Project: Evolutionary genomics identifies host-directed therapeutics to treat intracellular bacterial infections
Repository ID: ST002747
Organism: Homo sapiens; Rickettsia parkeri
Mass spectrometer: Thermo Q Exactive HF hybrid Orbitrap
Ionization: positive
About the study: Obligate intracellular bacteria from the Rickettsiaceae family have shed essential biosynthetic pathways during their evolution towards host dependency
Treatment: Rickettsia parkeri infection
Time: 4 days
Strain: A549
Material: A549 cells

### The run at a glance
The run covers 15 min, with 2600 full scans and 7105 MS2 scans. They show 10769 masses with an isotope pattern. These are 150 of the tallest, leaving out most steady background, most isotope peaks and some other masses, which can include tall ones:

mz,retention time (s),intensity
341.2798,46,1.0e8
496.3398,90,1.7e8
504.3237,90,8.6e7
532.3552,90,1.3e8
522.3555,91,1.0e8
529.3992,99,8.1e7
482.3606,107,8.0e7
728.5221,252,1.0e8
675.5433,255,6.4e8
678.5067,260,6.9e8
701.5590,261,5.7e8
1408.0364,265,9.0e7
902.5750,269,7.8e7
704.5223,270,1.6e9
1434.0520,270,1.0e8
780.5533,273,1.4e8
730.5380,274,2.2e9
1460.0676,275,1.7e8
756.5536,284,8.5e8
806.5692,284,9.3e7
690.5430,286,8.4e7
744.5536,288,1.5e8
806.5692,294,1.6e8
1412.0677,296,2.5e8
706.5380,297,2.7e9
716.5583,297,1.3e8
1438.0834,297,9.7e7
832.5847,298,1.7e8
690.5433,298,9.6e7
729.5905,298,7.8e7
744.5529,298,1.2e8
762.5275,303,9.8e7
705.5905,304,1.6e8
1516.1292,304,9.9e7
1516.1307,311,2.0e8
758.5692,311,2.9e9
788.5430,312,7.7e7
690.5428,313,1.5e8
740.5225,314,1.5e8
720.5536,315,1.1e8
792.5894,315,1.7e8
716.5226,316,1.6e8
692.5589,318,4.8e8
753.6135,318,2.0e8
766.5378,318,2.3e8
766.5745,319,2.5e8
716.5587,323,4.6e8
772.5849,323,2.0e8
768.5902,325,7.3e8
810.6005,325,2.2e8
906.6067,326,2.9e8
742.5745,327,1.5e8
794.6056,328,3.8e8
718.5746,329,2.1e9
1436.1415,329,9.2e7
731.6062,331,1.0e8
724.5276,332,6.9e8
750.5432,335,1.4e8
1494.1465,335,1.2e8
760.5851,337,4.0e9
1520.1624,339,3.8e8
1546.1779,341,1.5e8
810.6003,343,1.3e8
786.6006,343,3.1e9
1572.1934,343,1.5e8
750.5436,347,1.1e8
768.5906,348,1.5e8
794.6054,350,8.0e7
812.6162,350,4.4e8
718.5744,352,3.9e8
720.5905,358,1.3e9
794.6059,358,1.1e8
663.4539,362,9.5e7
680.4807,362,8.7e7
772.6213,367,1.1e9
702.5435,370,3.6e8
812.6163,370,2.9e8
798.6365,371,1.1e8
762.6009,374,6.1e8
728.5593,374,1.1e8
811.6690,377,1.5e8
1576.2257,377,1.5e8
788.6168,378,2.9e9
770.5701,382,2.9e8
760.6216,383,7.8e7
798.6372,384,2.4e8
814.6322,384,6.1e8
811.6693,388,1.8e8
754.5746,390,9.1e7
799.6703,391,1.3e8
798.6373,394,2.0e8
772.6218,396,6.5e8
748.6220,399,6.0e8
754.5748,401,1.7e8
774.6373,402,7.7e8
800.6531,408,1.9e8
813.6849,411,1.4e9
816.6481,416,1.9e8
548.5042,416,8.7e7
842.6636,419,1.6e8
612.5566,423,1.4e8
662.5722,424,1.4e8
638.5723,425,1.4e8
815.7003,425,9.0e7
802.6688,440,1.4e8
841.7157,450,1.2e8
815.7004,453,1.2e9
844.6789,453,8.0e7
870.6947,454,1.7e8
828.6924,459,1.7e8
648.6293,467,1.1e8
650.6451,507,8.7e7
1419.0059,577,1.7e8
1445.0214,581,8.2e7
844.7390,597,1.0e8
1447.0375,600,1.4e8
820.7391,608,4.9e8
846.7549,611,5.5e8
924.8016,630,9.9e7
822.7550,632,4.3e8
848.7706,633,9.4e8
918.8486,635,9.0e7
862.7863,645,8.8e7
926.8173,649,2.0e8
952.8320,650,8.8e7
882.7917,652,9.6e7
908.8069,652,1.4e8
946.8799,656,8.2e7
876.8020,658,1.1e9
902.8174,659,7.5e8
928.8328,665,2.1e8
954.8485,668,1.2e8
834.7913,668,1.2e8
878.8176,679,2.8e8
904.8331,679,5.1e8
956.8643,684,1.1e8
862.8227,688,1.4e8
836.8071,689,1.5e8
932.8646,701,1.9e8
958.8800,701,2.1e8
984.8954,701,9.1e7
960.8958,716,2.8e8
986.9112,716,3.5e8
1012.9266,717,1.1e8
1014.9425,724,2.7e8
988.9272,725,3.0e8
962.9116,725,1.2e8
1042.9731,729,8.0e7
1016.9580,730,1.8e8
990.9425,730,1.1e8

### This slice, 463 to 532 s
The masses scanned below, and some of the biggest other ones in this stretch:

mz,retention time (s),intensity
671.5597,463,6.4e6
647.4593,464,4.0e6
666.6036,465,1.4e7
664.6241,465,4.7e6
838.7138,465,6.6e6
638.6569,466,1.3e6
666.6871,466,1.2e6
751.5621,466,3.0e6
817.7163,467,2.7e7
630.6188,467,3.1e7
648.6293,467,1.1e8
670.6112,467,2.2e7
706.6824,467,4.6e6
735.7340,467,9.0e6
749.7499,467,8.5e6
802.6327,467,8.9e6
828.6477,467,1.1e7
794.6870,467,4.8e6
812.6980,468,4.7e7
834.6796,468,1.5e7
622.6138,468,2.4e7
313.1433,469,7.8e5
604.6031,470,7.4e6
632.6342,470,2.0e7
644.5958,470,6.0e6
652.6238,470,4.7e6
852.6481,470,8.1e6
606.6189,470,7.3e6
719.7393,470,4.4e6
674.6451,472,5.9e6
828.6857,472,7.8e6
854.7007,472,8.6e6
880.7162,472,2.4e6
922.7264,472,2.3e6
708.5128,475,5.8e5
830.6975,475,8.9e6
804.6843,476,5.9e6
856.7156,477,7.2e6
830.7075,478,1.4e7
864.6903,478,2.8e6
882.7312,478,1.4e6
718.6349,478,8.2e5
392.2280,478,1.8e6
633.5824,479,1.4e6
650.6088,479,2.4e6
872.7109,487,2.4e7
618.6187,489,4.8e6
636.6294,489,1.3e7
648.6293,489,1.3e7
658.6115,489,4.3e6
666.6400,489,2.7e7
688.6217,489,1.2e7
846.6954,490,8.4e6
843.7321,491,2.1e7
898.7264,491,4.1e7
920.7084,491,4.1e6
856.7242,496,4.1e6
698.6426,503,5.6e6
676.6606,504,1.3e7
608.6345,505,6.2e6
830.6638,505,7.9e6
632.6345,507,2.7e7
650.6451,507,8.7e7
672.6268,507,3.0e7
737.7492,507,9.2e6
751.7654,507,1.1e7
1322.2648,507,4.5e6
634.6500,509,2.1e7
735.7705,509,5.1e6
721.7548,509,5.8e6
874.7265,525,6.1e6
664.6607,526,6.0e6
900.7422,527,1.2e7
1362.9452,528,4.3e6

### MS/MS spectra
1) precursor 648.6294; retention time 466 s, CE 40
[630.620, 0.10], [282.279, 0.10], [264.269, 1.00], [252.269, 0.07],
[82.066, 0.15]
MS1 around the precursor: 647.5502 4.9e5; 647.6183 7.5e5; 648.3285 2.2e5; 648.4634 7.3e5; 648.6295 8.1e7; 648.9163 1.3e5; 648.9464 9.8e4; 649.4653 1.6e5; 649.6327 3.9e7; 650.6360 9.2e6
Fragments are those of a ceramide. Mass fits Cer 18:1;O2/24:1, C42H81NO3, as [M+H]+. Double-bond positions are not determined.
Peak assignments:
  82.066: C5H8N+

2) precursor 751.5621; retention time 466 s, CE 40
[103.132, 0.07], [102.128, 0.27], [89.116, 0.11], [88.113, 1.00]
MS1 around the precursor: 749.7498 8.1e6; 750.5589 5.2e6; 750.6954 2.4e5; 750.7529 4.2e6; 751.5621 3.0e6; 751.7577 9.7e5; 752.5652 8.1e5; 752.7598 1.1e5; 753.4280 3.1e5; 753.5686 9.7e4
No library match. Ranked ion formulas (unconfirmed): C46H75N2O6+ 0.12. By mass alone: 102.128 C6H16N+, 88.113 C5H14N+.

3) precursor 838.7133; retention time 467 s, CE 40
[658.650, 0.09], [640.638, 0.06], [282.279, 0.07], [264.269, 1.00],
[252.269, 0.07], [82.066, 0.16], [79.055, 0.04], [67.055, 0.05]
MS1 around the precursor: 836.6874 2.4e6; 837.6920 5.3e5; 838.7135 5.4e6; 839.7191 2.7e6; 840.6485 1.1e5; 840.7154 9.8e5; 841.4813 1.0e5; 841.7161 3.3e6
Level 3: HexCer 18:1;O2/26:1 | C50H95NO8 | [M+H]+.
Peak assignments:
  67.055: C5H7+
  79.055: C6H7+
  82.066: C5H8N+

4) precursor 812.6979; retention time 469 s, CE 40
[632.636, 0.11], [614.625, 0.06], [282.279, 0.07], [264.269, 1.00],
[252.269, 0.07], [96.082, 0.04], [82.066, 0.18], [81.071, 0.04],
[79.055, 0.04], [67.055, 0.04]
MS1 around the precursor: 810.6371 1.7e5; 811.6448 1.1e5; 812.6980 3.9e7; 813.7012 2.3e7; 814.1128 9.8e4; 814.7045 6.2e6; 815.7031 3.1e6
[M+H]+ of HexCer 18:1;O2/24:0, C48H93NO8 (rule-based lipid annotation).
Peak assignments:
  67.055: C5H7+
  79.055: C6H7+
  81.071: C6H9+
  82.066: C5H8N+
  96.082: C6H10N+

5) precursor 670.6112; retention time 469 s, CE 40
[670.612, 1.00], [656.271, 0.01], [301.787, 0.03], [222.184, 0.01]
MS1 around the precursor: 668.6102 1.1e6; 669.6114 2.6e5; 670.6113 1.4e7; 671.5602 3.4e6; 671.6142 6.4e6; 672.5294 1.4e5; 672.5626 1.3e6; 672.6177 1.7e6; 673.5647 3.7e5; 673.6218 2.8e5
Comes out with scan 1, and together they fit one molecule, C42H81NO3, as [M+H]+ there and [M+Na]+ here. That would make the ion C42H81NNaO3+.

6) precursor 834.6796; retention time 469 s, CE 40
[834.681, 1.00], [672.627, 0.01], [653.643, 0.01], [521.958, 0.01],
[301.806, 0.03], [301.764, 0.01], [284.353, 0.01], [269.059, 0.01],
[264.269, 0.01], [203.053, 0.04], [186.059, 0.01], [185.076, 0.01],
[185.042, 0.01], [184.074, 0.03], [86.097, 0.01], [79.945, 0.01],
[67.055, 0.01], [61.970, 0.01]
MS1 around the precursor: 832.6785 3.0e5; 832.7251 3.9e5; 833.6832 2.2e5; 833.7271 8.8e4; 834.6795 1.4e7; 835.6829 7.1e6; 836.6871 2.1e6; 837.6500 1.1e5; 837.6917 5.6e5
Appears at about the same time as scan 4, and the two masses fit one molecule, C48H93NO8, as [M+H]+ there and [M+Na]+ here. Going by this scan only: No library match. No confident formula. By mass alone: 86.097 C5H12N+, 67.055 C5H7+.

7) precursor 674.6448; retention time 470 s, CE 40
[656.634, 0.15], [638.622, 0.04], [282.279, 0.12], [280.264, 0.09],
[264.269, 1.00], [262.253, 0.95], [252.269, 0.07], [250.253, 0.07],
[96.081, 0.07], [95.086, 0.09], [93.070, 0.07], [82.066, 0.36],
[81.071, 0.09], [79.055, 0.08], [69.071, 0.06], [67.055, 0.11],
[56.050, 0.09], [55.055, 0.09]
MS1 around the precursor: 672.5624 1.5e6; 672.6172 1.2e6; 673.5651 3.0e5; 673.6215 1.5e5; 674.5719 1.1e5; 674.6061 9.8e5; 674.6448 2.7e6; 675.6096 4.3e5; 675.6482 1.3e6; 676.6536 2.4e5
Level 3: Cer 44:3;O2 | C44H83NO3 | [M+H]+.
Peak assignments:
  55.055: C4H7+
  56.050: C3H6N+
  67.055: C5H7+
  69.071: C5H9+
  79.055: C6H7+
  81.071: C6H9+
  82.066: C5H8N+
  93.070: C7H9+
  95.086: C7H11+
  96.081: C6H10N+

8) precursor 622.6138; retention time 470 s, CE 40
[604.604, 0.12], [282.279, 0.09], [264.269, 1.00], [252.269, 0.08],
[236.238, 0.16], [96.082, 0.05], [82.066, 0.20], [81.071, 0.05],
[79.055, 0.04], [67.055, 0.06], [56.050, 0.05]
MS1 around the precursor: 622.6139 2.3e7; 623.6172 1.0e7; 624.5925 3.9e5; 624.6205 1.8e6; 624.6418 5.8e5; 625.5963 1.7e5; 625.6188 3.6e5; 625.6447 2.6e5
ceramide; Cer 18:1;O2/22:0; C40H79NO3; [M+H]+. Double-bond positions are not determined.
Peak assignments:
  56.050: C3H6N+
  67.055: C5H7+
  79.055: C6H7+
  81.071: C6H9+
  82.066: C5H8N+
  96.082: C6H10N+

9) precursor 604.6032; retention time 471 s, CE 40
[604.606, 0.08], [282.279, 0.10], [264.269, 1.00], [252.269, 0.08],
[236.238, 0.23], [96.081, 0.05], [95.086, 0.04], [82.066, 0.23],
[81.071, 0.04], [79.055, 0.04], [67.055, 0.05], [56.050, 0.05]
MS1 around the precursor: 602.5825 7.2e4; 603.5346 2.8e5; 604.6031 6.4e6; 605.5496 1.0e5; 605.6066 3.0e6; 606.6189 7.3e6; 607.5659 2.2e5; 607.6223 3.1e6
Appears at about the same time as scan 8, and the two masses fit one molecule, C40H79NO3, as [M+H]+ there and [M+H-H2O]+ here. ceramide; Cer 18:1;O2/22:0; C40H79NO3; [M+H-H2O]+.
Peak assignments:
  56.050: C3H6N+
  67.055: C5H7+
  79.055: C6H7+
  81.071: C6H9+
  82.066: C5H8N+
  95.086: C7H11+
  96.081: C6H10N+
  604.606: C40H78NO2+ precursor

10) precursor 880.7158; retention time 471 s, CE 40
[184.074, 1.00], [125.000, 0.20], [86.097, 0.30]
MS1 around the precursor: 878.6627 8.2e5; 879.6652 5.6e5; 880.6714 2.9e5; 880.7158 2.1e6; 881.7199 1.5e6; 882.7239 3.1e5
Lipid: PC O-44:4 (C52H98NO7P, [M+H]+).
Peak assignments:
  86.097: C5H12N+
  125.000: C2H6O4P+
  184.074: C5H15NO4P+

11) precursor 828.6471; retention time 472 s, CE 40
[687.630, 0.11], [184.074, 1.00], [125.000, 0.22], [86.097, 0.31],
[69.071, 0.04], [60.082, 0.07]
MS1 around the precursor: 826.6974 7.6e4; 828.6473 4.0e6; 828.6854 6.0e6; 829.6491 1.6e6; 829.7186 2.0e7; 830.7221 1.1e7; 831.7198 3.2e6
Ion formula C47H91NO8P+; adduct and structure open. (p = 1.00). Likely class: Glycerophospholipids.
Peak assignments:
  60.082: C3H10N+
  69.071: C5H9+
  86.097: C5H12N+
  125.000: C2H6O4P+
  184.074: C5H15NO4P+

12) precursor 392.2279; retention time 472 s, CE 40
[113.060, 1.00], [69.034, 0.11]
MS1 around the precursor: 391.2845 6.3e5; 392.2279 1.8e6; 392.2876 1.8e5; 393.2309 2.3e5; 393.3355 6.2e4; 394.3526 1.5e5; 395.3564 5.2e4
Likely formula C18H30O8 ([M+NH4]+, ion C18H34NO8+). (p = 0.98).
Peak assignments:
  69.034: C4H5O+
  113.060: C6H9O2+
Structure candidates for C18H30O8 [M+NH4]+, most likely first:
  C=C(C)C(=O)OCCOCCOCCOCCOCCOC(=O)C(=C)C, p=0.53
  not listed, p=0.47

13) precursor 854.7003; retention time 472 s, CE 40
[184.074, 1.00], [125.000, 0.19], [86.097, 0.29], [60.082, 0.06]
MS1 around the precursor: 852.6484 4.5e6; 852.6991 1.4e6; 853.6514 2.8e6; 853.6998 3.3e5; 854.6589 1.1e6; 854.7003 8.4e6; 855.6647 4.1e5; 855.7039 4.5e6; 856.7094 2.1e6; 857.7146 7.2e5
Lipid: PC O-42:3 (C50H96NO7P, [M+H]+).
Peak assignments:
  60.082: C3H10N+
  86.097: C5H12N+
  125.000: C2H6O4P+
  184.074: C5H15NO4P+

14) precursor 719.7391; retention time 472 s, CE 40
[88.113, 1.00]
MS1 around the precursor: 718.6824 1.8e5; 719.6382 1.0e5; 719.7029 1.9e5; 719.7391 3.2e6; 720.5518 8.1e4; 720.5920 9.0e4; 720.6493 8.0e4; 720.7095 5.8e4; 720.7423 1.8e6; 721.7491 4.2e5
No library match. Ranked ion formulas (unconfirmed): C47H95N2O2+ 0.75. Top candidate: [M+H]+ of C47H94N2O2. By mass alone: 88.113 C5H14N+.

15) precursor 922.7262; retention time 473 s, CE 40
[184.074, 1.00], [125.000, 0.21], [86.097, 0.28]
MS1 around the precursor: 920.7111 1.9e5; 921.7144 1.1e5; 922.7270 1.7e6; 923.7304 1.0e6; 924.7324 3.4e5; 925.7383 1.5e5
Fragments are those of a phosphatidylcholine. Mass fits PC 46:4, C54H100NO8P, as [M+H]+.
Peak assignments:
  86.097: C5H12N+
  125.000: C2H6O4P+
  184.074: C5H15NO4P+

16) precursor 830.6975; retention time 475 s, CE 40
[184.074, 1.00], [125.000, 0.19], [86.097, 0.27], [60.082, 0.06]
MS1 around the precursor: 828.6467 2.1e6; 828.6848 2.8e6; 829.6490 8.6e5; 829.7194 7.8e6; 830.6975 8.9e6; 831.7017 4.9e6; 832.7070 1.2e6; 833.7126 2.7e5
[M+H]+ of PC O-40:1, C48H96NO7P (rule-based lipid annotation).
Peak assignments:
  60.082: C3H10N+
  86.097: C5H12N+
  125.000: C2H6O4P+
  184.074: C5H15NO4P+

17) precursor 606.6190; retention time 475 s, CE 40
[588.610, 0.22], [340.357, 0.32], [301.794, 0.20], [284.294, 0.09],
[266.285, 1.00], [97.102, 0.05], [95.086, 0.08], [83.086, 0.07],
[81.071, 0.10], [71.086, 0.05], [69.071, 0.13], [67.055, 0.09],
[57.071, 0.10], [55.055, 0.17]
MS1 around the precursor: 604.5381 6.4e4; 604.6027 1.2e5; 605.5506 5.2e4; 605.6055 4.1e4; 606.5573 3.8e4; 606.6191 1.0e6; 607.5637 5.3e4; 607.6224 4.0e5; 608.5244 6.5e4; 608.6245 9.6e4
Ion formula C40H80NO2+; adduct and structure open.

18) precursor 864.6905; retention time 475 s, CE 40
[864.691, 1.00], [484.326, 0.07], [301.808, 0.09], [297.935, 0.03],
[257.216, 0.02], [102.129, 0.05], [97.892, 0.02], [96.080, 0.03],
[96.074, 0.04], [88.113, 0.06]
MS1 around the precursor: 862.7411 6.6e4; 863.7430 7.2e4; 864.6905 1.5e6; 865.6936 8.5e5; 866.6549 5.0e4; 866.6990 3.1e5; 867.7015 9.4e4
Ion formula C49H95NNaO9+; adduct and structure open. This ion alone may not settle the call.

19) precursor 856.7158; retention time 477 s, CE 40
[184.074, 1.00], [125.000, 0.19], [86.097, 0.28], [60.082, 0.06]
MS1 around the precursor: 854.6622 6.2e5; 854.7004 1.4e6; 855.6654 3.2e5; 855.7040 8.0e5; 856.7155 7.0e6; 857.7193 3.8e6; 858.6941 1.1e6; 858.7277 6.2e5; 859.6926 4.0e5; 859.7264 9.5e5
Level 3: PC O-42:2 | C50H98NO7P | [M+H]+. Sum composition; the individual chains are not resolved.
Peak assignments:
  60.082: C3H10N+
  86.097: C5H12N+
  125.000: C2H6O4P+
  184.074: C5H15NO4P+

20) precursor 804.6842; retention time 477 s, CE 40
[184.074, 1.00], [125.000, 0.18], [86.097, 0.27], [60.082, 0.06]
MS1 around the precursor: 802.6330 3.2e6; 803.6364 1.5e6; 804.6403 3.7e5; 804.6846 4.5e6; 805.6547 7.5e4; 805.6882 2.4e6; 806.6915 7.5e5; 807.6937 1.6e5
ether phosphatidylcholine; PC O-38:0; C46H94NO7P; [M+H]+.
Peak assignments:
  60.082: C3H10N+
  86.097: C5H12N+
  125.000: C2H6O4P+
  184.074: C5H15NO4P+

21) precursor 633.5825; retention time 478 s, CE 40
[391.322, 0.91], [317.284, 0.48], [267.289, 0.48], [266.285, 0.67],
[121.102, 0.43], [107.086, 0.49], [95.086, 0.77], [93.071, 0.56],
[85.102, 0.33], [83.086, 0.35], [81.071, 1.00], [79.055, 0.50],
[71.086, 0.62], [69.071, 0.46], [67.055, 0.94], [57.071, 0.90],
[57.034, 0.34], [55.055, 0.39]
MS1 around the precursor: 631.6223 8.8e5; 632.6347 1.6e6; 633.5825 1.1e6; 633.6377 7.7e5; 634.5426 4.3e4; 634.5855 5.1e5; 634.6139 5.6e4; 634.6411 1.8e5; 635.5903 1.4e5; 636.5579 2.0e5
Best ion formula, uncertain: C41H77O4+. (p = 0.69).
Peak assignments:
  55.055: C4H7+
  57.034: C3H5O+
  57.071: C4H9+
  67.055: C5H7+
  69.071: C5H9+
  71.086: C5H11+
  79.055: C6H7+
  81.071: C6H9+
  83.086: C6H11+
  85.102: C6H13+
  93.071: C7H9+
  95.086: C7H11+
  107.086: C8H11+
  121.102: C9H13+

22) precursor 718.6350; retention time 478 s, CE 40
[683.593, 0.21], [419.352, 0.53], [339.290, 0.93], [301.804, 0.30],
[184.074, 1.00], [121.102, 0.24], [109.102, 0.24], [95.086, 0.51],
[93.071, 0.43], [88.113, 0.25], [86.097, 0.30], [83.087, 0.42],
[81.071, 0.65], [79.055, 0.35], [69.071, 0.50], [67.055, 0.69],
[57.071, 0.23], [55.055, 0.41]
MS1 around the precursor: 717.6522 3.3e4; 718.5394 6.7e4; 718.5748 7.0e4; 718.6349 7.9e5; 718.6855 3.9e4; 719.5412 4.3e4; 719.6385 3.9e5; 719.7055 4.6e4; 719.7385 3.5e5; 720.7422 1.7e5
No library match. No confident formula. By mass alone: 121.102 C9H13+, 109.102 C8H13+, 95.086 C7H11+, 93.071 C7H9+, 88.113 C5H14N+, 86.097 C5H12N+, 81.071 C6H9+, 79.055 C6H7+, 69.071 C5H9+, 55.055 C4H7+.

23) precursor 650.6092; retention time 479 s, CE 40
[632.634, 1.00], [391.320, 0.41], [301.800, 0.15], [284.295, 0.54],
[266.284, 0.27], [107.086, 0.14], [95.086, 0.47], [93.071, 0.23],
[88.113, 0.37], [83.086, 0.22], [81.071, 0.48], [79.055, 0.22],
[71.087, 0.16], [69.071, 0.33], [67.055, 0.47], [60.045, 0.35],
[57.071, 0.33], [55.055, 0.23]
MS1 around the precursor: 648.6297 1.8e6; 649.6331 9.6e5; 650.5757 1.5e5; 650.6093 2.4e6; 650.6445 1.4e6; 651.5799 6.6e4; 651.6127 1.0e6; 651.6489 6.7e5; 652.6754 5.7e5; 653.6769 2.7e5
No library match. No confident formula. By mass alone: 107.086 C8H11+, 95.086 C7H11+, 93.071 C7H9+, 88.113 C5H14N+, 83.086 C6H11+, 81.071 C6H9+, 79.055 C6H7+, 69.071 C5H9+, 67.055 C5H7+, 60.045 C2H6NO+.

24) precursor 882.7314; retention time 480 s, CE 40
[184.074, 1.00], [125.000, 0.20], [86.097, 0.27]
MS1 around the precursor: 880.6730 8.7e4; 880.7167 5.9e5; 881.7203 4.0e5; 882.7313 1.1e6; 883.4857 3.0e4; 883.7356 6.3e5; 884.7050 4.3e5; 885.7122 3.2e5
ether phosphatidylcholine; PC O-44:3; C52H100NO7P; [M+H]+.
Peak assignments:
  86.097: C5H12N+
  125.000: C2H6O4P+
  184.074: C5H15NO4P+

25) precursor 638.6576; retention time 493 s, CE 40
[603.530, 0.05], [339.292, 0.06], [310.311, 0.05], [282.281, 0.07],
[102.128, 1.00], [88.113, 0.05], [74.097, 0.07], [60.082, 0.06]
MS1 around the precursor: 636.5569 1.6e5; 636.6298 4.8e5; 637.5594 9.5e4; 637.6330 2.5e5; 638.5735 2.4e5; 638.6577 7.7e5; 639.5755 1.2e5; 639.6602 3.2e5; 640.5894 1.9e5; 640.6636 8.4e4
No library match. Ranked ion formulas (unconfirmed): C40H84N3O2+ 0.12. By mass alone: 102.128 C6H16N+, 74.097 C4H12N+.

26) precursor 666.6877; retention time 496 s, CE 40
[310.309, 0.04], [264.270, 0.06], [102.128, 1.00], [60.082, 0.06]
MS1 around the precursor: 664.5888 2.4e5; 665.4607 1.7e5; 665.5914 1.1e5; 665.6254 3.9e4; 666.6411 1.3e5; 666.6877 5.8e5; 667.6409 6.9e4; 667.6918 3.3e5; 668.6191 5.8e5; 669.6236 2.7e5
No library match. Ranked ion formulas (unconfirmed): C42H88N3O2+ 0.20. By mass alone: 102.128 C6H16N+.

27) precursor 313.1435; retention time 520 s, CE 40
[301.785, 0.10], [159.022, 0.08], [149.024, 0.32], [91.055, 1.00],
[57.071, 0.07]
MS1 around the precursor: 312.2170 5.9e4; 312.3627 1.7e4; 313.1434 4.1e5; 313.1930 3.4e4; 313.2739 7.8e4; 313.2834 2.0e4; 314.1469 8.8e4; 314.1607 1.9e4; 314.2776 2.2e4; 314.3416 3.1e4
[M+H]+ of C19H20O4; probably Benzyl butyl phthalate, CCCCOC(=O)c1ccccc1C(=O)OCc1ccccc1 or a near isomer. (p = 0.81). Likely class: Benzene and substituted derivatives.
Peak assignments:
  57.071: C4H9+
  91.055: C7H7+
  149.024: C8H5O3+

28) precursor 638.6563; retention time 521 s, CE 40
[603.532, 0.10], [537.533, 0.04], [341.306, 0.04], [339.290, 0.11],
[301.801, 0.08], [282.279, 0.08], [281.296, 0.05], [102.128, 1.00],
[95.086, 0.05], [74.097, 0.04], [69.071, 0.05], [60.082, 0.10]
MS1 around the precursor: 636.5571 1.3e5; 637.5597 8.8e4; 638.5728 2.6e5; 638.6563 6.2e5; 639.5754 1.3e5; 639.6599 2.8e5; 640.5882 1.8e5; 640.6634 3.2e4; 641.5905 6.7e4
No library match. Ranked ion formulas (unconfirmed): C40H84N3O2+ 0.20. By mass alone: 102.128 C6H16N+, 69.071 C5H9+.

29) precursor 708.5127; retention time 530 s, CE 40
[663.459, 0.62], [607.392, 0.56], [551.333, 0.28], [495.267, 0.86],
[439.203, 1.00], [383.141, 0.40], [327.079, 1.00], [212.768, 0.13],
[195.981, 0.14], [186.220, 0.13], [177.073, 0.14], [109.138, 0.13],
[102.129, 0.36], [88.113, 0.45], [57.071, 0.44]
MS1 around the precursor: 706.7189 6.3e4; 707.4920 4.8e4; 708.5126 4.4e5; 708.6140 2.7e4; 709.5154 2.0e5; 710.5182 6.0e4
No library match. No confident formula. Mass differences fit C2H7N to 663.459. By mass alone: 88.113 C5H14N+.

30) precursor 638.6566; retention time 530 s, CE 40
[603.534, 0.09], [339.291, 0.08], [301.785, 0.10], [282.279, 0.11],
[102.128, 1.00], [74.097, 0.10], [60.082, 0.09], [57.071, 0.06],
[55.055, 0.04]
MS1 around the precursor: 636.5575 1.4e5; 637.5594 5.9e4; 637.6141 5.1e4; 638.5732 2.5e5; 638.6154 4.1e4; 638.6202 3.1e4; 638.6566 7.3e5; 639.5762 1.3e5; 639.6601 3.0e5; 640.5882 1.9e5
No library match. Ranked ion formulas (unconfirmed): C40H84N3O2+ 0.10. By mass alone: 102.128 C6H16N+.

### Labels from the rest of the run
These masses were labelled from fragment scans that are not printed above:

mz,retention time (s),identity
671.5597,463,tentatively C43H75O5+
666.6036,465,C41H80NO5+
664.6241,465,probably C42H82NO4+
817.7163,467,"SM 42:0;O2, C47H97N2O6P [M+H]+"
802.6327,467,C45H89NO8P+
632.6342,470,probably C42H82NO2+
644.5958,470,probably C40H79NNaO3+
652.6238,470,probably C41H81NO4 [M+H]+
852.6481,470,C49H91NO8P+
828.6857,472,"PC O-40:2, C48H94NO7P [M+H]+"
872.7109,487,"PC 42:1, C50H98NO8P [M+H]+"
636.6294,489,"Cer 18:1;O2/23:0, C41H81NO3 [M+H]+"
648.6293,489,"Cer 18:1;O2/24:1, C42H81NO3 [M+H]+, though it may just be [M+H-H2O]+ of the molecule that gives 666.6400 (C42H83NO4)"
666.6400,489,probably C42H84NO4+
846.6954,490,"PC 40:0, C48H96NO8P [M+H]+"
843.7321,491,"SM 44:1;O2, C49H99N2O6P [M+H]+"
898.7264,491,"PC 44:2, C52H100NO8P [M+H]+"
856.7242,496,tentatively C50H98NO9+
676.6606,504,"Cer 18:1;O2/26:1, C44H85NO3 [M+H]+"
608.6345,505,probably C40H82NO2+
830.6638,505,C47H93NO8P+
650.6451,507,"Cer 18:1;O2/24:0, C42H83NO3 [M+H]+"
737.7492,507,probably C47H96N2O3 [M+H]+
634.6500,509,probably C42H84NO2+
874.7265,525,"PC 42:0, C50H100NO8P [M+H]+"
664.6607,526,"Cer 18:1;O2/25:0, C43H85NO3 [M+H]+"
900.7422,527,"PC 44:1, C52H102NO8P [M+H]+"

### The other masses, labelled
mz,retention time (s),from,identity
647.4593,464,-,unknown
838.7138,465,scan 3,"HexCer 18:1;O2/26:1, C50H95NO8 [M+H]+"
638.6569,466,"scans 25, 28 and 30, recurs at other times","unknown (perhaps background, or a peak's tail)"
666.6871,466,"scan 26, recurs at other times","unknown (perhaps background, or a peak's tail)"
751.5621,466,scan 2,unknown
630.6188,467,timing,probably [M+H-H2O]+ of the molecule that gives 648.6293 (Cer 18:1;O2/24:1)
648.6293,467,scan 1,"Cer 18:1;O2/24:1, C42H81NO3 [M+H]+"
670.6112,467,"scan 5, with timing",probably [M+Na]+ of the molecule that gives 648.6293 (Cer 18:1;O2/24:1)
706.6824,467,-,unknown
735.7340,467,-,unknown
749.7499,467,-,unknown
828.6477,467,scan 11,C47H91NO8P+
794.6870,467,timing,probably [M+H-H2O]+ of the molecule that gives 812.6980 (HexCer 18:1;O2/24:0)
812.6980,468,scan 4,"HexCer 18:1;O2/24:0, C48H93NO8 [M+H]+"
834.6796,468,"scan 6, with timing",probably [M+Na]+ of the molecule that gives 812.6980 (HexCer 18:1;O2/24:0)
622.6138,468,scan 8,"Cer 18:1;O2/22:0, C40H79NO3 [M+H]+"
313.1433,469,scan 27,"likely Benzyl butyl phthalate or an isomer, C19H20O4 [M+H]+, usually a lab contaminant"
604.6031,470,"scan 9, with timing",probably [M+H-H2O]+ of the molecule that gives 622.6138 (Cer 18:1;O2/22:0)
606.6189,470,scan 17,probably C40H80NO2+
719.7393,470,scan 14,unknown
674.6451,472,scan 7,"Cer 44:3;O2, C44H83NO3 [M+H]+"
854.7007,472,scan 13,"PC O-42:3, C50H96NO7P [M+H]+"
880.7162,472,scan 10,"PC O-44:4, C52H98NO7P [M+H]+"
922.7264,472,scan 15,"PC 46:4, C54H100NO8P [M+H]+"
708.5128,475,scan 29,unknown
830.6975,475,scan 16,"PC O-40:1, C48H96NO7P [M+H]+"
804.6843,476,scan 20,"PC O-38:0, C46H94NO7P [M+H]+"
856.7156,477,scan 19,"PC O-42:2, C50H98NO7P [M+H]+"
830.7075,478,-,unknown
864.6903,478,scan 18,probably C49H95NNaO9+
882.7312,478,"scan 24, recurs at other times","PC O-44:3, C52H100NO7P [M+H]+ (perhaps background, or a peak's tail)"
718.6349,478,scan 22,unknown
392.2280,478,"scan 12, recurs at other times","probably C18H30O8 [M+NH4]+ (perhaps background, or a peak's tail)"
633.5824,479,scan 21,tentatively C41H77O4+
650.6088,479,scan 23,unknown
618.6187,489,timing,probably [M+H-H2O]+ of the molecule that gives 636.6294 (Cer 18:1;O2/23:0)
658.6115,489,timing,probably [M+Na]+ of the molecule that gives 636.6294 (Cer 18:1;O2/23:0)
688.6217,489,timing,probably [M+Na]+ of the molecule that gives 666.6400 (C42H83NO4)
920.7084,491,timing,probably [M+Na]+ of the molecule that gives 898.7264 (PC 44:2)
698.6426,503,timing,probably [M+Na]+ of the molecule that gives 676.6606 (Cer 18:1;O2/26:1)
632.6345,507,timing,probably [M+H-H2O]+ of the molecule that gives 650.6451 (Cer 18:1;O2/24:0)
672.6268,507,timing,probably [M+Na]+ of the molecule that gives 650.6451 (Cer 18:1;O2/24:0)
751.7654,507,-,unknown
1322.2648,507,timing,probably [2M+Na]+ of the molecule that gives 650.6451 (Cer 18:1;O2/24:0)
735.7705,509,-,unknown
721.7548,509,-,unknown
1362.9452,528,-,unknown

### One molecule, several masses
- At 467 s, 3 masses probably come from one molecule, Cer 18:1;O2/24:1 (C42H81NO3): 648.6293 [M+H]+, 670.6112 [M+Na]+ and 630.6188 [M+H-H2O]+.
- At 468 s, 3 masses probably come from one molecule, HexCer 18:1;O2/24:0 (C48H93NO8): 812.6980 [M+H]+, 834.6796 [M+Na]+ and 794.6870 [M+H-H2O]+.
- At 468 s, 2 masses probably come from one molecule, Cer 18:1;O2/22:0 (C40H79NO3): 622.6138 [M+H]+ and 604.6031 [M+H-H2O]+.
- At 489 s, 3 masses probably come from one molecule, Cer 18:1;O2/23:0 (C41H81NO3): 636.6294 [M+H]+, 658.6115 [M+Na]+ and 618.6187 [M+H-H2O]+.
- At 489 s, 2 masses probably come from one molecule, C42H83NO4: 666.6400 [M+H]+ and 688.6217 [M+Na]+.
- At 491 s, 2 masses probably come from one molecule, PC 44:2 (C52H100NO8P): 898.7264 [M+H]+ and 920.7084 [M+Na]+.
- At 504 s, 2 masses probably come from one molecule, Cer 18:1;O2/26:1 (C44H85NO3): 676.6606 [M+H]+ and 698.6426 [M+Na]+.
- At 507 s, 4 masses probably come from one molecule, Cer 18:1;O2/24:0 (C42H83NO3): 650.6451 [M+H]+, 672.6268 [M+Na]+, 632.6345 [M+H-H2O]+ and 1322.2648 [2M+Na]+.